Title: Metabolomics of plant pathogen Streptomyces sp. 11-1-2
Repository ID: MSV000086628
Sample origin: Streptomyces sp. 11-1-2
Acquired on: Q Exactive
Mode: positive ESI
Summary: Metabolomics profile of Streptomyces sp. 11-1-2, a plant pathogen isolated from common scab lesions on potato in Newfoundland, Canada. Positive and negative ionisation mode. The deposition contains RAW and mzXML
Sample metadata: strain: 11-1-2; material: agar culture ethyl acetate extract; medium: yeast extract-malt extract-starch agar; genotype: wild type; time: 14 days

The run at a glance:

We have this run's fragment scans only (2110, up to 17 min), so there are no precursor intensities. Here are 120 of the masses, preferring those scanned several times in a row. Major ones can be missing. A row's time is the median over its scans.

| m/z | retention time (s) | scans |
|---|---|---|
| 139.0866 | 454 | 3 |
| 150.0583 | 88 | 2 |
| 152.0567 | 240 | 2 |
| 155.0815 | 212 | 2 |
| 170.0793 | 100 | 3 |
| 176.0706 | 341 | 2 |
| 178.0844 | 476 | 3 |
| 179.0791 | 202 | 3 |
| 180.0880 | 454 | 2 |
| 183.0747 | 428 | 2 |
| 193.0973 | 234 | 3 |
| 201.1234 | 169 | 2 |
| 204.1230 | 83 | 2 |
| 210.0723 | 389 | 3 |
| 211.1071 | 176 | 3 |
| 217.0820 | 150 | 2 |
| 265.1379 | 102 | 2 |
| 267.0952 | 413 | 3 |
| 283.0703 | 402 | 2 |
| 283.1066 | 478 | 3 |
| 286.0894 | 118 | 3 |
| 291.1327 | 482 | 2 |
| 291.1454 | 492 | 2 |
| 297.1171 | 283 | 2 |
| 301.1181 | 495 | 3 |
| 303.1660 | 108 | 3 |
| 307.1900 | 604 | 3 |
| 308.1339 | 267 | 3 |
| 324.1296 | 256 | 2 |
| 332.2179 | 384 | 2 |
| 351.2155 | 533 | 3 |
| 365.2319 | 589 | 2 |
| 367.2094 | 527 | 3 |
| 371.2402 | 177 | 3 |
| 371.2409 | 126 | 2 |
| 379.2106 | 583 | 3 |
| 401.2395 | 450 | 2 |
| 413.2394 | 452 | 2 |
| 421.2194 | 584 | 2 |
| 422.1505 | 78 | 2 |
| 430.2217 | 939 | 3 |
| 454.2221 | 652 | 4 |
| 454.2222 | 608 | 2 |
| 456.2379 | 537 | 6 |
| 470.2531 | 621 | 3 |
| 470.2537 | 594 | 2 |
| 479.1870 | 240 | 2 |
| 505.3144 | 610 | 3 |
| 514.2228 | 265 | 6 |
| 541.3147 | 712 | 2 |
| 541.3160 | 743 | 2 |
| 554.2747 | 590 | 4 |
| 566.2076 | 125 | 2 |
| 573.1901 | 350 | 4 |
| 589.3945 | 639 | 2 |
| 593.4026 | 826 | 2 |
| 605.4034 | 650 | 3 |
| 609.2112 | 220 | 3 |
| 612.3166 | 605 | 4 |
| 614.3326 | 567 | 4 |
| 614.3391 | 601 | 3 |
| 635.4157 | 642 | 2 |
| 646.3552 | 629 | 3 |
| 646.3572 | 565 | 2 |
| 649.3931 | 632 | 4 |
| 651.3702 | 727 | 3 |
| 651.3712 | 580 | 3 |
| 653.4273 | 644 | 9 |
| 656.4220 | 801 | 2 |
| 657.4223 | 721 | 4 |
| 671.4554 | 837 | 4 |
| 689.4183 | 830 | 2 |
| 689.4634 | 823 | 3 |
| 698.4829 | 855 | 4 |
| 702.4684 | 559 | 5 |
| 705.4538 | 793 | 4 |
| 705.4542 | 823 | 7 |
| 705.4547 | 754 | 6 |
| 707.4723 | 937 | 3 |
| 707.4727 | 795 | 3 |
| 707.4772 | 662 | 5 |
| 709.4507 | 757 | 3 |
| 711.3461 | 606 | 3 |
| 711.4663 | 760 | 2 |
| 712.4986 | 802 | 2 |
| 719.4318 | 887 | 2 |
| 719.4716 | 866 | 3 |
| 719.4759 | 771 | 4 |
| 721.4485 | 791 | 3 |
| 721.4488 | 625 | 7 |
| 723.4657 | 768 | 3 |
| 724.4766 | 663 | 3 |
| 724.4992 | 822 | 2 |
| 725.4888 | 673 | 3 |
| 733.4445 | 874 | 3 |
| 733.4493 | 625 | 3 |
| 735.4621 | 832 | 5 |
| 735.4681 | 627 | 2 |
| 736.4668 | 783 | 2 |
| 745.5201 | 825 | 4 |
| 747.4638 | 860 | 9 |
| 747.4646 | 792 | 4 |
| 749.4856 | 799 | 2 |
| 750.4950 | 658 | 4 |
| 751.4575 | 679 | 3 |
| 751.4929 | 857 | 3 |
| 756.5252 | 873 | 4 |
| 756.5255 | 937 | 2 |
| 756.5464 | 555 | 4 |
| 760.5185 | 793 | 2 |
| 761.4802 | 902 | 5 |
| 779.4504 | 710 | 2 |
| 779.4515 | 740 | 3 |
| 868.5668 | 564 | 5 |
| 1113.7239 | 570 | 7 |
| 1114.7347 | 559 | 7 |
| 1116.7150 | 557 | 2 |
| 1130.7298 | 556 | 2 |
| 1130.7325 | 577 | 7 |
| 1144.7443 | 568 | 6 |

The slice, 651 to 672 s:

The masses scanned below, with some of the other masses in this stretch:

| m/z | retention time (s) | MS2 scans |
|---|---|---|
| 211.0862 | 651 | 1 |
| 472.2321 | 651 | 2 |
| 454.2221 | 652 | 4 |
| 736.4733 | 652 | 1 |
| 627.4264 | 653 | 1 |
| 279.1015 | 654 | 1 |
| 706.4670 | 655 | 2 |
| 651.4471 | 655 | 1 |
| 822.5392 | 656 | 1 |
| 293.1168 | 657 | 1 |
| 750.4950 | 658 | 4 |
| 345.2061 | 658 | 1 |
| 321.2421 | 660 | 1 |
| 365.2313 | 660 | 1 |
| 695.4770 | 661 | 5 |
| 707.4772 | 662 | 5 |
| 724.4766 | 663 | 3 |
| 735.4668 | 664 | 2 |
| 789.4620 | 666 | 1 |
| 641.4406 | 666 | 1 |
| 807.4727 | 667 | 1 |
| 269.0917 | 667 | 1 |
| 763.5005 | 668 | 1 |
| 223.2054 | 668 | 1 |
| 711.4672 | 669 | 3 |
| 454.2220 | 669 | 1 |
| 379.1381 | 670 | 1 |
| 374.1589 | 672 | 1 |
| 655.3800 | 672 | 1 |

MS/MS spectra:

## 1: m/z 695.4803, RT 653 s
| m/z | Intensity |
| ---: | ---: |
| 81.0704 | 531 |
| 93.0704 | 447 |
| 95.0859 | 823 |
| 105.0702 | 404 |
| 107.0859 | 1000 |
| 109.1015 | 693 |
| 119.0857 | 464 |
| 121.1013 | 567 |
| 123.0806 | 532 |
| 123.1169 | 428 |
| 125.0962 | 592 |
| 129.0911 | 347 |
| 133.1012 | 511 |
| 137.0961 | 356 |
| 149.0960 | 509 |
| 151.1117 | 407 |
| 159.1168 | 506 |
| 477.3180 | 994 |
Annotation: Low-mass fragments fit 159.1168 C12H15+, 151.1117 C10H15O+, 149.0960 C10H13O+, 137.0961 C9H13O+, 133.1012 C10H13+, 129.0911 C7H13O2+, 125.0962 C8H13O+, 123.1169 C9H15+, 123.0806 C8H11O+, 121.1013 C9H13+, 119.0857 C9H11+, 109.1015 C8H13+, 107.0859 C8H11+, 105.0702 C8H9+, 95.0859 C7H11+, 93.0704 C7H9+, 81.0704 C6H9+.

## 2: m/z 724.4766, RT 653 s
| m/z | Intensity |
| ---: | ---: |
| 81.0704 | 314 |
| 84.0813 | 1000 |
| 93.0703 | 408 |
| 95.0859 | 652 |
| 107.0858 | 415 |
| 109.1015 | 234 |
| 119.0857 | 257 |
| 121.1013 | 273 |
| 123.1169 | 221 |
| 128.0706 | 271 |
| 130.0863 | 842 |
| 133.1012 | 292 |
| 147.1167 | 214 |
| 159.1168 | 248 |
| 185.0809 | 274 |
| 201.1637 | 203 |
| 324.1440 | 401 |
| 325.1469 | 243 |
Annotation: Low-mass fragments fit 159.1168 C12H15+, 147.1167 C11H15+, 133.1012 C10H13+, 130.0863 C6H12NO2+, 128.0706 C6H10NO2+, 123.1169 C9H15+, 121.1013 C9H13+, 119.0857 C9H11+, 109.1015 C8H13+, 107.0858 C8H11+, 95.0859 C7H11+, 93.0703 C7H9+, 84.0813 C5H10N+, 81.0704 C6H9+. Possible markers: 84.0813 (lysine or pipecolate immonium). Candidate ion formulas, none certain: C36H71NO11P+ 0.26.

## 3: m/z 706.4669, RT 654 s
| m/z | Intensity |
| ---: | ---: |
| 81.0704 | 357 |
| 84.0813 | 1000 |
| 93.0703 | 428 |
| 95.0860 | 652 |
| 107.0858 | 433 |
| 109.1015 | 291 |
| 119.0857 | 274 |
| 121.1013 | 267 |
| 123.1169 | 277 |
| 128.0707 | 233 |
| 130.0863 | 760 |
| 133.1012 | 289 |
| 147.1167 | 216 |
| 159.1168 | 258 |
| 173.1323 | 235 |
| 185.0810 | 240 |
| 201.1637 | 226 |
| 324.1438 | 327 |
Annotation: Low-mass fragments fit 173.1323 C13H17+, 159.1168 C12H15+, 147.1167 C11H15+, 133.1012 C10H13+, 130.0863 C6H12NO2+, 128.0707 C6H10NO2+, 123.1169 C9H15+, 121.1013 C9H13+, 119.0857 C9H11+, 109.1015 C8H13+, 107.0858 C8H11+, 95.0860 C7H11+, 93.0703 C7H9+, 84.0813 C5H10N+, 81.0704 C6H9+. Possible markers: 84.0813 (lysine or pipecolate immonium). Candidate ion formulas, none certain: C43H64NO7+ 0.47.

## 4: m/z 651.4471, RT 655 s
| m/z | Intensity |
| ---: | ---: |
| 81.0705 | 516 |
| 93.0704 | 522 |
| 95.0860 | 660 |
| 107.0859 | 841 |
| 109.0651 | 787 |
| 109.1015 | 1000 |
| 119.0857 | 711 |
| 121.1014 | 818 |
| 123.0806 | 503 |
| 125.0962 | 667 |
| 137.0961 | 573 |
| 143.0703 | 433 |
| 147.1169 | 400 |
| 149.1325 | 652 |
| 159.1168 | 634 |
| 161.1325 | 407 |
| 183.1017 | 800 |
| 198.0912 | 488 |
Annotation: Candidate ion formulas, none certain: C37H63O9+ 0.78. Top candidate: [M+H]+ of C37H62O9. Assuming C37H63O9+: fragments: 183.1017 C10H15O3+, 161.1325 C12H17+, 159.1168 C12H15+, 149.1325 C11H17+, 147.1169 C11H15+, 143.0703 C7H11O3+, 137.0961 C9H13O+, 125.0962 C8H13O+, 123.0806 C8H11O+, 121.1014 C9H13+, 119.0857 C9H11+, 109.1015 C8H13+, 109.0651 C7H9O+, 107.0859 C8H11+, 95.0860 C7H11+, 93.0704 C7H9+, 81.0705 C6H9+.

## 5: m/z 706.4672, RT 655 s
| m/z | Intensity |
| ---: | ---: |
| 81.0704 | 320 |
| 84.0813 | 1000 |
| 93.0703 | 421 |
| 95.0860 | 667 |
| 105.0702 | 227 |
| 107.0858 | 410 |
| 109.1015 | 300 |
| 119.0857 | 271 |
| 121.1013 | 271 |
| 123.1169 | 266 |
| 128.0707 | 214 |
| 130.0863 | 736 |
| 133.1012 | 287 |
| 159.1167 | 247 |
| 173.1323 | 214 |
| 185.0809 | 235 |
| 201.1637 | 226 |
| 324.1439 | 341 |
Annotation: Candidate ion formulas, none certain: C43H64NO7+ 0.67. Top candidate: [M+H]+ of C43H63NO7. Assuming C43H64NO7+: fragment formulas: 324.1439 C16H22NO6+, 201.1637 C15H21+, 185.0809 C9H13O4+, 173.1323 C13H17+, 159.1167 C12H15+, 133.1012 C10H13+, 130.0863 C6H12NO2+, 128.0707 C6H10NO2+, 123.1169 C9H15+, 121.1013 C9H13+, 119.0857 C9H11+, 109.1015 C8H13+, 107.0858 C8H11+, 105.0702 C8H9+, 95.0860 C7H11+, 93.0703 C7H9+, 84.0813 C5H10N+, 81.0704 C6H9+.

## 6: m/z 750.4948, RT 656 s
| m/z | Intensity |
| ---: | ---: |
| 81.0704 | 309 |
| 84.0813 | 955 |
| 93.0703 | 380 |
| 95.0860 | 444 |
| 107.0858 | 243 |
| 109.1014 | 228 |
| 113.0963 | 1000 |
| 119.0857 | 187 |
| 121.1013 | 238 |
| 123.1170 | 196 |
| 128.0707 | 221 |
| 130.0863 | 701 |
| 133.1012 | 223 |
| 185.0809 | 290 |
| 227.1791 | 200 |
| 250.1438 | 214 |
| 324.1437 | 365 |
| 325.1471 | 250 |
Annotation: Low-mass fragments fit 133.1012 C10H13+, 130.0863 C6H12NO2+, 128.0707 C6H10NO2+, 123.1170 C9H15+, 121.1013 C9H13+, 119.0857 C9H11+, 113.0963 C7H13O+, 109.1014 C8H13+, 107.0858 C8H11+, 95.0860 C7H11+, 93.0703 C7H9+, 84.0813 C5H10N+, 81.0704 C6H9+. Possible markers: 84.0813 (lysine or pipecolate immonium). Candidate ion formulas, none certain: C45H68NO8+ 0.18.

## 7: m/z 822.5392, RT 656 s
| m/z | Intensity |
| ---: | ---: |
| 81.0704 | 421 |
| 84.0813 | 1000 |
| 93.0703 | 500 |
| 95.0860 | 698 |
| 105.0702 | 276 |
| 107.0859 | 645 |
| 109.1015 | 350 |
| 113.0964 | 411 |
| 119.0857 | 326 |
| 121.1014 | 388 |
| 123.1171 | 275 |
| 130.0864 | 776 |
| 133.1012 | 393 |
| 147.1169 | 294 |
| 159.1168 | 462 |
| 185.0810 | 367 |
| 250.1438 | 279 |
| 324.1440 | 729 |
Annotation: Low-mass fragments fit 159.1168 C12H15+, 147.1169 C11H15+, 133.1012 C10H13+, 130.0864 C6H12NO2+, 123.1171 C9H15+, 121.1014 C9H13+, 119.0857 C9H11+, 113.0964 C7H13O+, 109.1015 C8H13+, 107.0859 C8H11+, 105.0702 C8H9+, 95.0860 C7H11+, 93.0703 C7H9+, 84.0813 C5H10N+, 81.0704 C6H9+. Possible markers: 84.0813 (lysine or pipecolate immonium).

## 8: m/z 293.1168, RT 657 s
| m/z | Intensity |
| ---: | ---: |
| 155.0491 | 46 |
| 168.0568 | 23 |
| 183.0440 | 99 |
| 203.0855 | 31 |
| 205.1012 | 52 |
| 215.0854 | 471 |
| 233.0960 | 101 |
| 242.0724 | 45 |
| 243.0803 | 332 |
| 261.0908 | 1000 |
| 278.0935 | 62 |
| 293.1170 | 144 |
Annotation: C19H17O3+; most likely C19H16O3 as [M+H]+. No structure assigned. Likely class: Benzene and substituted derivatives.
Peak assignments:
293.1170 precursor
261.0908 C18H13O2+ (CH4O lost)
243.0803 C18H11O+
233.0960 C17H13O+ (C2H4O2 lost)
215.0854 C17H11+ (C2H6O3 lost)
205.1012 C16H13+ (C3H4O3 lost)
183.0440 C12H7O2+ (C7H10O lost)
155.0491 C11H7O+ (C8H10O2 lost)

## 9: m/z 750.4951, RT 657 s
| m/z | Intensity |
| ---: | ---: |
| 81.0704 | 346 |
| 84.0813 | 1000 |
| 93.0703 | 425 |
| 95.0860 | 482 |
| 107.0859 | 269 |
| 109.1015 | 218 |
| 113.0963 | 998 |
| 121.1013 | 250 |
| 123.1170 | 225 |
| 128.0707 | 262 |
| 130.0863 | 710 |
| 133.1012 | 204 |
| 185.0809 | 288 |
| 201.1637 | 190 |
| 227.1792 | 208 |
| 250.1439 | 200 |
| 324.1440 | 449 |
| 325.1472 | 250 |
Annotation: Low-mass fragments fit 133.1012 C10H13+, 130.0863 C6H12NO2+, 128.0707 C6H10NO2+, 123.1170 C9H15+, 121.1013 C9H13+, 113.0963 C7H13O+, 109.1015 C8H13+, 107.0859 C8H11+, 95.0860 C7H11+, 93.0703 C7H9+, 84.0813 C5H10N+, 81.0704 C6H9+. Possible markers: 84.0813 (lysine or pipecolate immonium). Candidate ion formulas, none certain: C45H68NO8+ 0.14.

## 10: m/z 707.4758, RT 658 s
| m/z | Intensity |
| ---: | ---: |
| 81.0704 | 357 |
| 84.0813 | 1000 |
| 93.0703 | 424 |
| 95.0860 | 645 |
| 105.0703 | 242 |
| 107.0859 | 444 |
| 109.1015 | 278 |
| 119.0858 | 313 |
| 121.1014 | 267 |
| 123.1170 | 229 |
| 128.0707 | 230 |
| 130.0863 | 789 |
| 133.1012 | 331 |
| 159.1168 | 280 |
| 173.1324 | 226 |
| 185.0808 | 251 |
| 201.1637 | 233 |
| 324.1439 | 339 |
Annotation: Low-mass fragments fit 173.1324 C13H17+, 159.1168 C12H15+, 133.1012 C10H13+, 130.0863 C6H12NO2+, 128.0707 C6H10NO2+, 123.1170 C9H15+, 121.1014 C9H13+, 119.0858 C9H11+, 109.1015 C8H13+, 107.0859 C8H11+, 105.0703 C8H9+, 95.0860 C7H11+, 93.0703 C7H9+, 84.0813 C5H10N+, 81.0704 C6H9+. Possible markers: 84.0813 (lysine or pipecolate immonium). Candidate ion formulas, none certain: C39H68N2O7P+ 0.21.

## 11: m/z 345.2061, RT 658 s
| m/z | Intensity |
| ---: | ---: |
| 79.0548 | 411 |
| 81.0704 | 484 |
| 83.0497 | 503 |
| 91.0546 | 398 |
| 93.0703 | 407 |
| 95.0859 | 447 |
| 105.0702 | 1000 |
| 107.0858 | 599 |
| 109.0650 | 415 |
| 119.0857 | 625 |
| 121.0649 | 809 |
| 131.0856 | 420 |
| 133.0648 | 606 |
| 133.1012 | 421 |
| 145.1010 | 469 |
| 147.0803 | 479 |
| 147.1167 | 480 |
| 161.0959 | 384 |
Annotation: The ion is C21H29O4+. Likely class: Steroids and steroid derivatives.
Peak assignments:
161.0959 C11H13O+ (C10H16O3 lost)
147.1167 C11H15+ (C10H14O4 lost)
147.0803 C10H11O+ (C11H18O3 lost)
145.1010 C11H13+
133.1012 C10H13+
133.0648 C9H9O+
131.0856 C10H11+
121.0649 C8H9O+
119.0857 C9H11+
109.0650 C7H9O+
107.0858 C8H11+
105.0702 C8H9+
95.0859 C7H11+
93.0703 C7H9+
91.0546 C7H7+
83.0497 C5H7O+
81.0704 C6H9+
79.0548 C6H7+
Structure candidates, most likely first:
21-hydroxypregn-4-ene-3,11,20-trione, CC12CCC(=O)C=C1CCC1C2C(=O)CC2(C)C(C(=O)CO)CCC12 as [M+H]+: 0.41
COC(=O)C1CCC2C3CCC4=CC(=O)CCC4(C)C3C(=O)CC12C as [M+H]+: 0.07
18-Deoxyaldosterone, CC12CCC(=O)C=C1CCC1C2C2CC3(CO2)C(C(=O)CO)CCC13 as [M+H]+: 0.05
O=C1C=C2CCC3C(CCC4(CO)C(C(=O)CO)CCC34)C2(CO)CC1 as [M+H-H2O]+: 0.03
Formebolone, CC12C=C(C=O)C(=O)C=C1CCC1C2C(O)CC2(C)C1CCC2(C)O as [M+H]+: 0.03
something else: 0.41

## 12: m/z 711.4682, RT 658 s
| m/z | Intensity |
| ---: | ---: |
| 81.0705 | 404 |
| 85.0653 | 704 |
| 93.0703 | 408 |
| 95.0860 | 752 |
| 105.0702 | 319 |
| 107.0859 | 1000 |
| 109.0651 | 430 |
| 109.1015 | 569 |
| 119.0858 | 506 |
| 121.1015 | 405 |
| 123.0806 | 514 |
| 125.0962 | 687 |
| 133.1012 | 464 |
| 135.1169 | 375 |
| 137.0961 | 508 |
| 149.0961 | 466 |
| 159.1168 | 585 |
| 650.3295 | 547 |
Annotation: Low-mass fragments fit 159.1168 C12H15+, 149.0961 C10H13O+, 137.0961 C9H13O+, 135.1169 C10H15+, 133.1012 C10H13+, 125.0962 C8H13O+, 123.0806 C8H11O+, 121.1015 C9H13+, 119.0858 C9H11+, 109.1015 C8H13+, 109.0651 C7H9O+, 107.0859 C8H11+, 105.0702 C8H9+, 95.0860 C7H11+, 93.0703 C7H9+, 85.0653 C5H9O+, 81.0705 C6H9+.

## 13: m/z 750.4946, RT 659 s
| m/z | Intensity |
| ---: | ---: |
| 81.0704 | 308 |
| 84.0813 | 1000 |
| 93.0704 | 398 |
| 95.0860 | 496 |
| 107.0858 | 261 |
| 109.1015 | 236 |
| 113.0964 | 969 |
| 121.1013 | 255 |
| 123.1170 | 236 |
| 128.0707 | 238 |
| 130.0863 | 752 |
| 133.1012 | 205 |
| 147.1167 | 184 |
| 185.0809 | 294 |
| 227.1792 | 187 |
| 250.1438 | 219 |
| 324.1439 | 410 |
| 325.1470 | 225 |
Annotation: Low-mass fragments fit 147.1167 C11H15+, 133.1012 C10H13+, 130.0863 C6H12NO2+, 128.0707 C6H10NO2+, 123.1170 C9H15+, 121.1013 C9H13+, 113.0964 C7H13O+, 109.1015 C8H13+, 107.0858 C8H11+, 95.0860 C7H11+, 93.0704 C7H9+, 84.0813 C5H10N+, 81.0704 C6H9+. Possible markers: 84.0813 (lysine or pipecolate immonium). Candidate ion formulas, none certain: C45H68NO8+ 0.25.

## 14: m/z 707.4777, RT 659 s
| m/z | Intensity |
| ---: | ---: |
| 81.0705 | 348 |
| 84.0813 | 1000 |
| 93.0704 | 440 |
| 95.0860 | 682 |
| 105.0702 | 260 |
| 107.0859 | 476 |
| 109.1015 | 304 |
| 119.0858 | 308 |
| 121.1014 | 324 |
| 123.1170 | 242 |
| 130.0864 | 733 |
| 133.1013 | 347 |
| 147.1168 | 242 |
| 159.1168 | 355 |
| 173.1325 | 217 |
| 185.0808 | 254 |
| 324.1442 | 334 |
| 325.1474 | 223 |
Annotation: Low-mass fragments fit 173.1325 C13H17+, 159.1168 C12H15+, 147.1168 C11H15+, 133.1013 C10H13+, 130.0864 C6H12NO2+, 123.1170 C9H15+, 121.1014 C9H13+, 119.0858 C9H11+, 109.1015 C8H13+, 107.0859 C8H11+, 105.0702 C8H9+, 95.0860 C7H11+, 93.0704 C7H9+, 84.0813 C5H10N+, 81.0705 C6H9+. Possible markers: 84.0813 (lysine or pipecolate immonium). Candidate ion formulas, none certain: C46H63N2O4+ 0.30.

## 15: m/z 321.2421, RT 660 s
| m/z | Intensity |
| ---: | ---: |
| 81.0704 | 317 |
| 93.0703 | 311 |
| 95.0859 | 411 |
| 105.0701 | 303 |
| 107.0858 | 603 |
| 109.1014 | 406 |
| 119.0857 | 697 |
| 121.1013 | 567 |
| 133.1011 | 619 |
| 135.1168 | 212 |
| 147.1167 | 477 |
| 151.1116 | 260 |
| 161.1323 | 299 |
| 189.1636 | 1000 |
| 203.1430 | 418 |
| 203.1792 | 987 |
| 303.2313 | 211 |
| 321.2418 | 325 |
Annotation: The ion is C20H33O3+.
Peak assignments:
321.2418 precursor
203.1792 C15H23+ (C5H10O3 lost)
203.1430 C14H19O+ (C6H14O2 lost)
189.1636 C14H21+ (C6H12O3 lost)
161.1323 C12H17+ (C8H16O3 lost)
151.1116 C10H15O+ (C10H18O2 lost)
147.1167 C11H15+ (C9H18O3 lost)
135.1168 C10H15+ (C10H18O3 lost)
133.1011 C10H13+ (C10H20O3 lost)
121.1013 C9H13+
119.0857 C9H11+
109.1014 C8H13+
107.0858 C8H11+
105.0701 C8H9+
95.0859 C7H11+
93.0703 C7H9+
81.0704 C6H9+

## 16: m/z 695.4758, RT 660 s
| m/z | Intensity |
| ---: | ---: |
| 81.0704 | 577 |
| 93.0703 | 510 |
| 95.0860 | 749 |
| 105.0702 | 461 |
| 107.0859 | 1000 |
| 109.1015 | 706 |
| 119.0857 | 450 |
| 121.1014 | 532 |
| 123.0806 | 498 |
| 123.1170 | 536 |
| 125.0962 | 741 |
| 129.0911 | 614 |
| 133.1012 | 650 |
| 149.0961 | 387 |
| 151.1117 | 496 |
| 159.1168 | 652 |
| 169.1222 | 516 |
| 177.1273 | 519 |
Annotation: Tentative composition C39H67O10+.
Peak assignments:
177.1273 C12H17O+
169.1222 C10H17O2+
159.1168 C12H15+
151.1117 C10H15O+
149.0961 C10H13O+
133.1012 C10H13+
129.0911 C7H13O2+
125.0962 C8H13O+
123.1170 C9H15+
123.0806 C8H11O+
121.1014 C9H13+
119.0857 C9H11+
109.1015 C8H13+
107.0859 C8H11+
105.0702 C8H9+
95.0860 C7H11+
93.0703 C7H9+
81.0704 C6H9+
Structure candidates for C39H66O10 [M+H]+, most likely first:
CC1CC(C)C(O)(CO)OC1C1CC(C)C(C2(C)CCC(C3(C)CC(C)C4(OC(CC5CCC(C)C(C(C)C(=O)O)O5)CCC4C)O3)O2)O1: 0.05
COC1CC(CC2CCC(C)C(C(C)C(=O)O)O2)OC2(OC(C)(C3CCC(C)(C4OC(C5OC(O)C(C)CC5C)CC4C)O3)CC2C)C1C: 0.05
CC(=CC(C)C(=O)O)CCC(O)CC1CC(O)C(C)C2(O1)OC(C)(C1CCC(C)(C3OC(C4OC(CO)C(C)CC4C)CC3C)O1)CC2C: 0.04
something else: 0.86

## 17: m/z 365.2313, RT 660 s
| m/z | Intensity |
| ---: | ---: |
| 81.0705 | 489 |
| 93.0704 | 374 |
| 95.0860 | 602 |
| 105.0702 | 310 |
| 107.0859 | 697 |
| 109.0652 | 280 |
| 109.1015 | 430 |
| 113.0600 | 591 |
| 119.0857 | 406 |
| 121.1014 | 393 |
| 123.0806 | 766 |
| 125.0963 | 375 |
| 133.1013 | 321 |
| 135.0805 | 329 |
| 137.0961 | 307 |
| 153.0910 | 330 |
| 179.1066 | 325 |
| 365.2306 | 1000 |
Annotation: Candidate ion formulas, none certain: C21H33O5+ 0.88. Top candidate: [M+H]+ of C21H32O5. Assuming C21H33O5+: fragment formulas: 179.1066 C11H15O2+, 153.0910 C9H13O2+, 137.0961 C9H13O+, 135.0805 C9H11O+, 133.1013 C10H13+, 125.0963 C8H13O+, 123.0806 C8H11O+, 121.1014 C9H13+, 119.0857 C9H11+, 113.0600 C6H9O2+, 109.1015 C8H13+, 109.0652 C7H9O+, 107.0859 C8H11+, 105.0702 C8H9+, 95.0860 C7H11+, 93.0704 C7H9+, 81.0705 C6H9+. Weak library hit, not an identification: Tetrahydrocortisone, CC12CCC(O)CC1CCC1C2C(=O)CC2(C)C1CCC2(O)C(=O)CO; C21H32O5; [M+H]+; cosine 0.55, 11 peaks.

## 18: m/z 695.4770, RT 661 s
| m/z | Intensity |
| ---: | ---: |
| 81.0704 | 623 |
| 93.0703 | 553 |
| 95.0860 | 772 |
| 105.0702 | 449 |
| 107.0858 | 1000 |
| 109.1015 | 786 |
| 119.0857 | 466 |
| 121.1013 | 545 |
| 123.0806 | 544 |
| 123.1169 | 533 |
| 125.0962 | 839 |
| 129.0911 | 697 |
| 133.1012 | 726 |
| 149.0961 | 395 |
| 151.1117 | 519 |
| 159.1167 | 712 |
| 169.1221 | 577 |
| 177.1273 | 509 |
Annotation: Low-mass fragments fit 169.1221 C10H17O2+, 159.1167 C12H15+, 151.1117 C10H15O+, 149.0961 C10H13O+, 133.1012 C10H13+, 129.0911 C7H13O2+, 125.0962 C8H13O+, 123.1169 C9H15+, 123.0806 C8H11O+, 121.1013 C9H13+, 119.0857 C9H11+, 109.1015 C8H13+, 107.0858 C8H11+, 105.0702 C8H9+, 95.0860 C7H11+, 93.0703 C7H9+, 81.0704 C6H9+. Candidate ion formulas, none certain: C45H63N2O4+ 0.22.

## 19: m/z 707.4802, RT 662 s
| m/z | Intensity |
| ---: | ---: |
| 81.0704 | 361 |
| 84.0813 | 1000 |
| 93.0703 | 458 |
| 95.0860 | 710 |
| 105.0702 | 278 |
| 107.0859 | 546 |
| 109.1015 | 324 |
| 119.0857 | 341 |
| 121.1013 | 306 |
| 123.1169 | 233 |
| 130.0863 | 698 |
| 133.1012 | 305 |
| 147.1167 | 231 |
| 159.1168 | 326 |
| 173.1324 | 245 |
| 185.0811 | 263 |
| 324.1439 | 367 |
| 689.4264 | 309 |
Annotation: Low-mass fragments fit 173.1324 C13H17+, 159.1168 C12H15+, 147.1167 C11H15+, 133.1012 C10H13+, 130.0863 C6H12NO2+, 123.1169 C9H15+, 121.1013 C9H13+, 119.0857 C9H11+, 109.1015 C8H13+, 107.0859 C8H11+, 105.0702 C8H9+, 95.0860 C7H11+, 93.0703 C7H9+, 84.0813 C5H10N+, 81.0704 C6H9+. Possible markers: 84.0813 (lysine or pipecolate immonium).

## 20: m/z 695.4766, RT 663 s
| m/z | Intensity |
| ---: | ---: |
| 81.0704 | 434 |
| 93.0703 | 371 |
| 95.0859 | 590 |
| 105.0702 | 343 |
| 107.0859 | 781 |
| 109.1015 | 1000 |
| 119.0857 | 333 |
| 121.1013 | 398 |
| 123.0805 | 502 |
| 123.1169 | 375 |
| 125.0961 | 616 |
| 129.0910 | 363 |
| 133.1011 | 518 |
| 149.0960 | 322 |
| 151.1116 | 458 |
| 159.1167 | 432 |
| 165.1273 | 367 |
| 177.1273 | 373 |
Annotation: Low-mass fragments fit 165.1273 C11H17O+, 159.1167 C12H15+, 151.1116 C10H15O+, 149.0960 C10H13O+, 133.1011 C10H13+, 129.0910 C7H13O2+, 125.0961 C8H13O+, 123.1169 C9H15+, 123.0805 C8H11O+, 121.1013 C9H13+, 119.0857 C9H11+, 109.1015 C8H13+, 107.0859 C8H11+, 105.0702 C8H9+, 95.0859 C7H11+, 93.0703 C7H9+, 81.0704 C6H9+.

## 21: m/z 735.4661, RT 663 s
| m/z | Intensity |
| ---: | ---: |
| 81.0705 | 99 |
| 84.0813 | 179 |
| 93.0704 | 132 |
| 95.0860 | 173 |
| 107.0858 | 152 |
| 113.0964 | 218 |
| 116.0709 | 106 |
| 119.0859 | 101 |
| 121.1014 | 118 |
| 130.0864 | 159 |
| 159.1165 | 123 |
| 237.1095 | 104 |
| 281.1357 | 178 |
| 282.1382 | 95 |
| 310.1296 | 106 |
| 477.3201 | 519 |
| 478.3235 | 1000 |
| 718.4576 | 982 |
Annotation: Low-mass fragments fit 130.0864 C6H12NO2+, 121.1014 C9H13+, 119.0859 C9H11+, 116.0709 C5H10NO2+, 113.0964 C7H13O+, 107.0858 C8H11+, 95.0860 C7H11+, 93.0704 C7H9+, 84.0813 C5H10N+, 81.0705 C6H9+. Possible markers: 84.0813 (lysine or pipecolate immonium).

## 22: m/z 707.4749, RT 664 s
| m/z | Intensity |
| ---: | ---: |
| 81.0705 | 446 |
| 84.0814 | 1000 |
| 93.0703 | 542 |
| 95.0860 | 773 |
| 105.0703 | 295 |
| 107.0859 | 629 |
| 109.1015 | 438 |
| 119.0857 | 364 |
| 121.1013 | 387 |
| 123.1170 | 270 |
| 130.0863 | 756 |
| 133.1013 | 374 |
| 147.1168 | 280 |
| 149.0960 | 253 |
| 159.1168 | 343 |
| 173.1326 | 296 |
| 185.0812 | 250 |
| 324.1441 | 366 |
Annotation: Low-mass fragments fit 173.1326 C13H17+, 159.1168 C12H15+, 149.0960 C10H13O+, 147.1168 C11H15+, 133.1013 C10H13+, 130.0863 C6H12NO2+, 123.1170 C9H15+, 121.1013 C9H13+, 119.0857 C9H11+, 109.1015 C8H13+, 107.0859 C8H11+, 105.0703 C8H9+, 95.0860 C7H11+, 93.0703 C7H9+, 84.0814 C5H10N+, 81.0705 C6H9+. Possible markers: 84.0814 (lysine or pipecolate immonium). Candidate ion formulas, none certain: C39H68N2O7P+ 0.10.

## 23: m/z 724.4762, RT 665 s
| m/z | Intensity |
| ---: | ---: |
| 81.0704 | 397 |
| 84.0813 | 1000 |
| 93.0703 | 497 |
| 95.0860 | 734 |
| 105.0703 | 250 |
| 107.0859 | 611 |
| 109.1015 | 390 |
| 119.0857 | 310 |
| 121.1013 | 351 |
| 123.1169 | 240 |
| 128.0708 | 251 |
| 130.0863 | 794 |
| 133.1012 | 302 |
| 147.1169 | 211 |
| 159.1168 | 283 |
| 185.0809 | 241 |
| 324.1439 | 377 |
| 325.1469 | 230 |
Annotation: Low-mass fragments fit 159.1168 C12H15+, 147.1169 C11H15+, 133.1012 C10H13+, 130.0863 C6H12NO2+, 128.0708 C6H10NO2+, 123.1169 C9H15+, 121.1013 C9H13+, 119.0857 C9H11+, 109.1015 C8H13+, 107.0859 C8H11+, 105.0703 C8H9+, 95.0860 C7H11+, 93.0703 C7H9+, 84.0813 C5H10N+, 81.0704 C6H9+. Possible markers: 84.0813 (lysine or pipecolate immonium). Candidate ion formulas, none certain: C36H71NO11P+ 0.49.

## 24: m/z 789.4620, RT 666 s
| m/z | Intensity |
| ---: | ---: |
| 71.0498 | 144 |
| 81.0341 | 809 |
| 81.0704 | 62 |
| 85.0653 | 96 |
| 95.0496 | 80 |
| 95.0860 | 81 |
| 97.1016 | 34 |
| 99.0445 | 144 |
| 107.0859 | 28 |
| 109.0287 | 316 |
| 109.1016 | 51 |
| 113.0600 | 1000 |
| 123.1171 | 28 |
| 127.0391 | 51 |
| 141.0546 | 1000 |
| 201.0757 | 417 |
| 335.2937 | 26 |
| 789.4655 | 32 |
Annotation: Low-mass fragments fit 141.0546 C7H9O3+, 127.0391 C6H7O3+, 113.0600 C6H9O2+, 109.1016 C8H13+, 109.0287 C6H5O2+, 99.0445 C5H7O2+, 95.0860 C7H11+, 95.0496 C6H7O+, 85.0653 C5H9O+, 81.0704 C6H9+, 81.0341 C5H5O+.

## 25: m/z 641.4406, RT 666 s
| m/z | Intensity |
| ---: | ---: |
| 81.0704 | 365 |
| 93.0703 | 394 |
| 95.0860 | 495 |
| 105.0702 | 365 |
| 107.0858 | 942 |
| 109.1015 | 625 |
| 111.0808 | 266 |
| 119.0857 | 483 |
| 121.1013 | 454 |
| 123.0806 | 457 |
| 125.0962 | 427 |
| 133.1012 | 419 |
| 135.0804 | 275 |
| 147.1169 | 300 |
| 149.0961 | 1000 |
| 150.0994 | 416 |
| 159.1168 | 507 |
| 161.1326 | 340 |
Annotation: Precursor ion composition C39H61O7+; no structure assigned.
Peak assignments:
161.1326 C12H17+
159.1168 C12H15+
149.0961 C10H13O+
147.1169 C11H15+
135.0804 C9H11O+
133.1012 C10H13+
125.0962 C8H13O+
123.0806 C8H11O+
121.1013 C9H13+
119.0857 C9H11+
111.0808 C7H11O+
109.1015 C8H13+
107.0858 C8H11+
105.0702 C8H9+
95.0860 C7H11+
93.0703 C7H9+
81.0704 C6H9+

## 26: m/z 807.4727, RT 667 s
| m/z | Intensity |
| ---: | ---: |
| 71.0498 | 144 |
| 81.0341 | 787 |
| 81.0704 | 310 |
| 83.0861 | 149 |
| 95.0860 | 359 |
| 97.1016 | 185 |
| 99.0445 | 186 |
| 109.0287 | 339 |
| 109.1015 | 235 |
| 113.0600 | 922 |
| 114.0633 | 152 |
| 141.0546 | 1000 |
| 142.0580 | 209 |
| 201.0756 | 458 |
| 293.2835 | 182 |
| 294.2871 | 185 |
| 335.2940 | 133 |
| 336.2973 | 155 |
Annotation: Low-mass fragments fit 141.0546 C7H9O3+, 113.0600 C6H9O2+, 109.1015 C8H13+, 109.0287 C6H5O2+, 99.0445 C5H7O2+, 97.1016 C7H13+, 95.0860 C7H11+, 83.0861 C6H11+, 81.0704 C6H9+, 81.0341 C5H5O+.

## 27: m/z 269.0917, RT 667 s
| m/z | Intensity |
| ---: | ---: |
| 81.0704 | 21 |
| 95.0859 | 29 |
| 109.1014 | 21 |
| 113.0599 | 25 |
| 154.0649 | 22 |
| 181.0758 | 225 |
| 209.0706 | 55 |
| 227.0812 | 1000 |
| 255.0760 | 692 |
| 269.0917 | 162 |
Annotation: C15H13N2O3+; most likely C15H12N2O3 as [M+H]+. No structure assigned. Likely class: Harmala alkaloids.
Peak assignments:
269.0917 precursor
255.0760 C14H11N2O3+ (CH2 lost)
227.0812 C13H11N2O2+ (C2H2O lost)
209.0706 C13H9N2O+ (C2H4O2 lost)
181.0758 C12H9N2+ (C3H4O3 lost)
Structure candidates for C15H12N2O3 [M+H]+, most likely first:
COC(=O)c1cc2c([nH]c3ccccc32)c(C(C)=O)n1: 0.25
COC(=O)c1cc2c([nH]c3ccccc32)c(C=CO)n1 (in silico): 0.05
COC(=O)c1nc(C=O)c2[nH]c3ccccc3c2c1C: 0.05
something else: 0.65

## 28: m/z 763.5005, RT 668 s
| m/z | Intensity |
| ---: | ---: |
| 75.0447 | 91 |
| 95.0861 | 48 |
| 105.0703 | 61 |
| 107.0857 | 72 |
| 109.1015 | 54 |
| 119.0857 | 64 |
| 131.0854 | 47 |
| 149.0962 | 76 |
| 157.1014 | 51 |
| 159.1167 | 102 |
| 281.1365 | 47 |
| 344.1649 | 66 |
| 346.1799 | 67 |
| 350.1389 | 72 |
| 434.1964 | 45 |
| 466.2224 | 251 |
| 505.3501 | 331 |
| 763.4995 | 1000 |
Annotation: Low-mass fragments fit 159.1167 C12H15+, 157.1014 C12H13+, 149.0962 C10H13O+, 131.0854 C10H11+, 119.0857 C9H11+, 109.1015 C8H13+, 107.0857 C8H11+, 105.0703 C8H9+, 95.0861 C7H11+.

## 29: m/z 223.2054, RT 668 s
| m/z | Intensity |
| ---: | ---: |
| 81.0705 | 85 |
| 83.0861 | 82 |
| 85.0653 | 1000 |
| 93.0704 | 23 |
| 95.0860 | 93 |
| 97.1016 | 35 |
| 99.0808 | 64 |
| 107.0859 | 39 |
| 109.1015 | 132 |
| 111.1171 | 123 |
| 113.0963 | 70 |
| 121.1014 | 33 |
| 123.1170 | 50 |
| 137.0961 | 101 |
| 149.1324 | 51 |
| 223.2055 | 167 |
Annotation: The ion is C15H27O+.
Peak assignments:
223.2055 precursor
149.1324 C11H17+ (C4H10O lost)
137.0961 C9H13O+ (C6H14 lost)
123.1170 C9H15+ (C6H12O lost)
113.0963 C7H13O+ (C8H14 lost)
111.1171 C8H15+ (C7H12O lost)
109.1015 C8H13+ (C7H14O lost)
99.0808 C6H11O+ (C9H16 lost)
95.0860 C7H11+ (C8H16O lost)
85.0653 C5H9O+ (C10H18 lost)
83.0861 C6H11+ (C9H16O lost)
81.0705 C6H9+ (C9H18O lost)

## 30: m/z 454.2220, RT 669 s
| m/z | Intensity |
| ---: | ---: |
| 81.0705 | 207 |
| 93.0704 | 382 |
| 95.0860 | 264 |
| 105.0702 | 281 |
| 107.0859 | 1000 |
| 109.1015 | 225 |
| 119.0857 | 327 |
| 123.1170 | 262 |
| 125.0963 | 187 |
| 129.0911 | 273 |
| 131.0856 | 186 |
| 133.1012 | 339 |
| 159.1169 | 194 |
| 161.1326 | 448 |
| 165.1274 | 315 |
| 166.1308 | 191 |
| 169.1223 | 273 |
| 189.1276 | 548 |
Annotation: Candidate ion formulas, none certain: C26H32NO6+ 0.86. Top candidate: [M+H]+ of C26H31NO6. Assuming C26H32NO6+: fragments: 189.1276 C13H17O+, 169.1223 C10H17O2+, 165.1274 C11H17O+, 161.1326 C12H17+, 159.1169 C12H15+, 133.1012 C10H13+, 131.0856 C10H11+, 129.0911 C7H13O2+, 125.0963 C8H13O+, 123.1170 C9H15+, 119.0857 C9H11+, 109.1015 C8H13+, 107.0859 C8H11+, 105.0702 C8H9+, 95.0860 C7H11+, 93.0704 C7H9+, 81.0705 C6H9+.

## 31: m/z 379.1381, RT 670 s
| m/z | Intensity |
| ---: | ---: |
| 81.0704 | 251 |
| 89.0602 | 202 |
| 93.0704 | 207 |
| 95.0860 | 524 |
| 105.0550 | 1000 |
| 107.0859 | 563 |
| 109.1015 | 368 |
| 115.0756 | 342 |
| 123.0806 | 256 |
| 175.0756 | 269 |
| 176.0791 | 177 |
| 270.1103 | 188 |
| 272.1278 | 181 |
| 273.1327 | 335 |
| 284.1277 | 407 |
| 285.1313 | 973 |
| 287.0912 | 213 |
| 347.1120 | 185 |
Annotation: Mass differences fit CH4O to 347.1120. Low-mass fragments fit 123.0806 C8H11O+, 115.0756 C6H11O2+, 109.1015 C8H13+, 107.0859 C8H11+, 105.0550 C4H9O3+, 95.0860 C7H11+, 93.0704 C7H9+, 89.0602 C4H9O2+, 81.0704 C6H9+. Possible markers: 89.0602 (polyethylene glycol unit).

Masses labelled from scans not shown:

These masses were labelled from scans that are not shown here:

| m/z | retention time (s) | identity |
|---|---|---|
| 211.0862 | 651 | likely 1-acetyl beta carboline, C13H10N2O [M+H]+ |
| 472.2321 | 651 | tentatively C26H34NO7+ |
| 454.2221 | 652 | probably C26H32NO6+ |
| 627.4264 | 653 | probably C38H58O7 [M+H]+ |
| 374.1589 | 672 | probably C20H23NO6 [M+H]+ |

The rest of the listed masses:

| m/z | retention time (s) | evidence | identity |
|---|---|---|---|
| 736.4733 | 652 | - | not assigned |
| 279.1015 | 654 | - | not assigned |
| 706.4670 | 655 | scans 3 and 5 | not assigned |
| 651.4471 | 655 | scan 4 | not assigned |
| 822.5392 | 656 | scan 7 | not assigned |
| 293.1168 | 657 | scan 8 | probably C19H16O3 [M+H]+ |
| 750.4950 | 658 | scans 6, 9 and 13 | not assigned |
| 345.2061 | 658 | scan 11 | C21H29O4+ |
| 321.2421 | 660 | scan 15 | C20H33O3+ |
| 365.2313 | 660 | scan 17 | not assigned |
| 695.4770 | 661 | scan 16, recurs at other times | tentatively C39H67O10+ (perhaps background, or a peak's tail) |
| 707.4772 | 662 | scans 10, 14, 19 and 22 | not assigned |
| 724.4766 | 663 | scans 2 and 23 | not assigned |
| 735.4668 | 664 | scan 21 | not assigned |
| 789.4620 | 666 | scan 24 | not assigned |
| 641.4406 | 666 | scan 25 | C39H61O7+ |
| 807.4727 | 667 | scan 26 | not assigned |
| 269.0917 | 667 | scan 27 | probably C15H12N2O3 [M+H]+ |
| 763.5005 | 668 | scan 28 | not assigned |
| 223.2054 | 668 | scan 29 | C15H27O+ |
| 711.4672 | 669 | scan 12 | not assigned |
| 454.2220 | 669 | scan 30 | not assigned |
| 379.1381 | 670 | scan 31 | not assigned |
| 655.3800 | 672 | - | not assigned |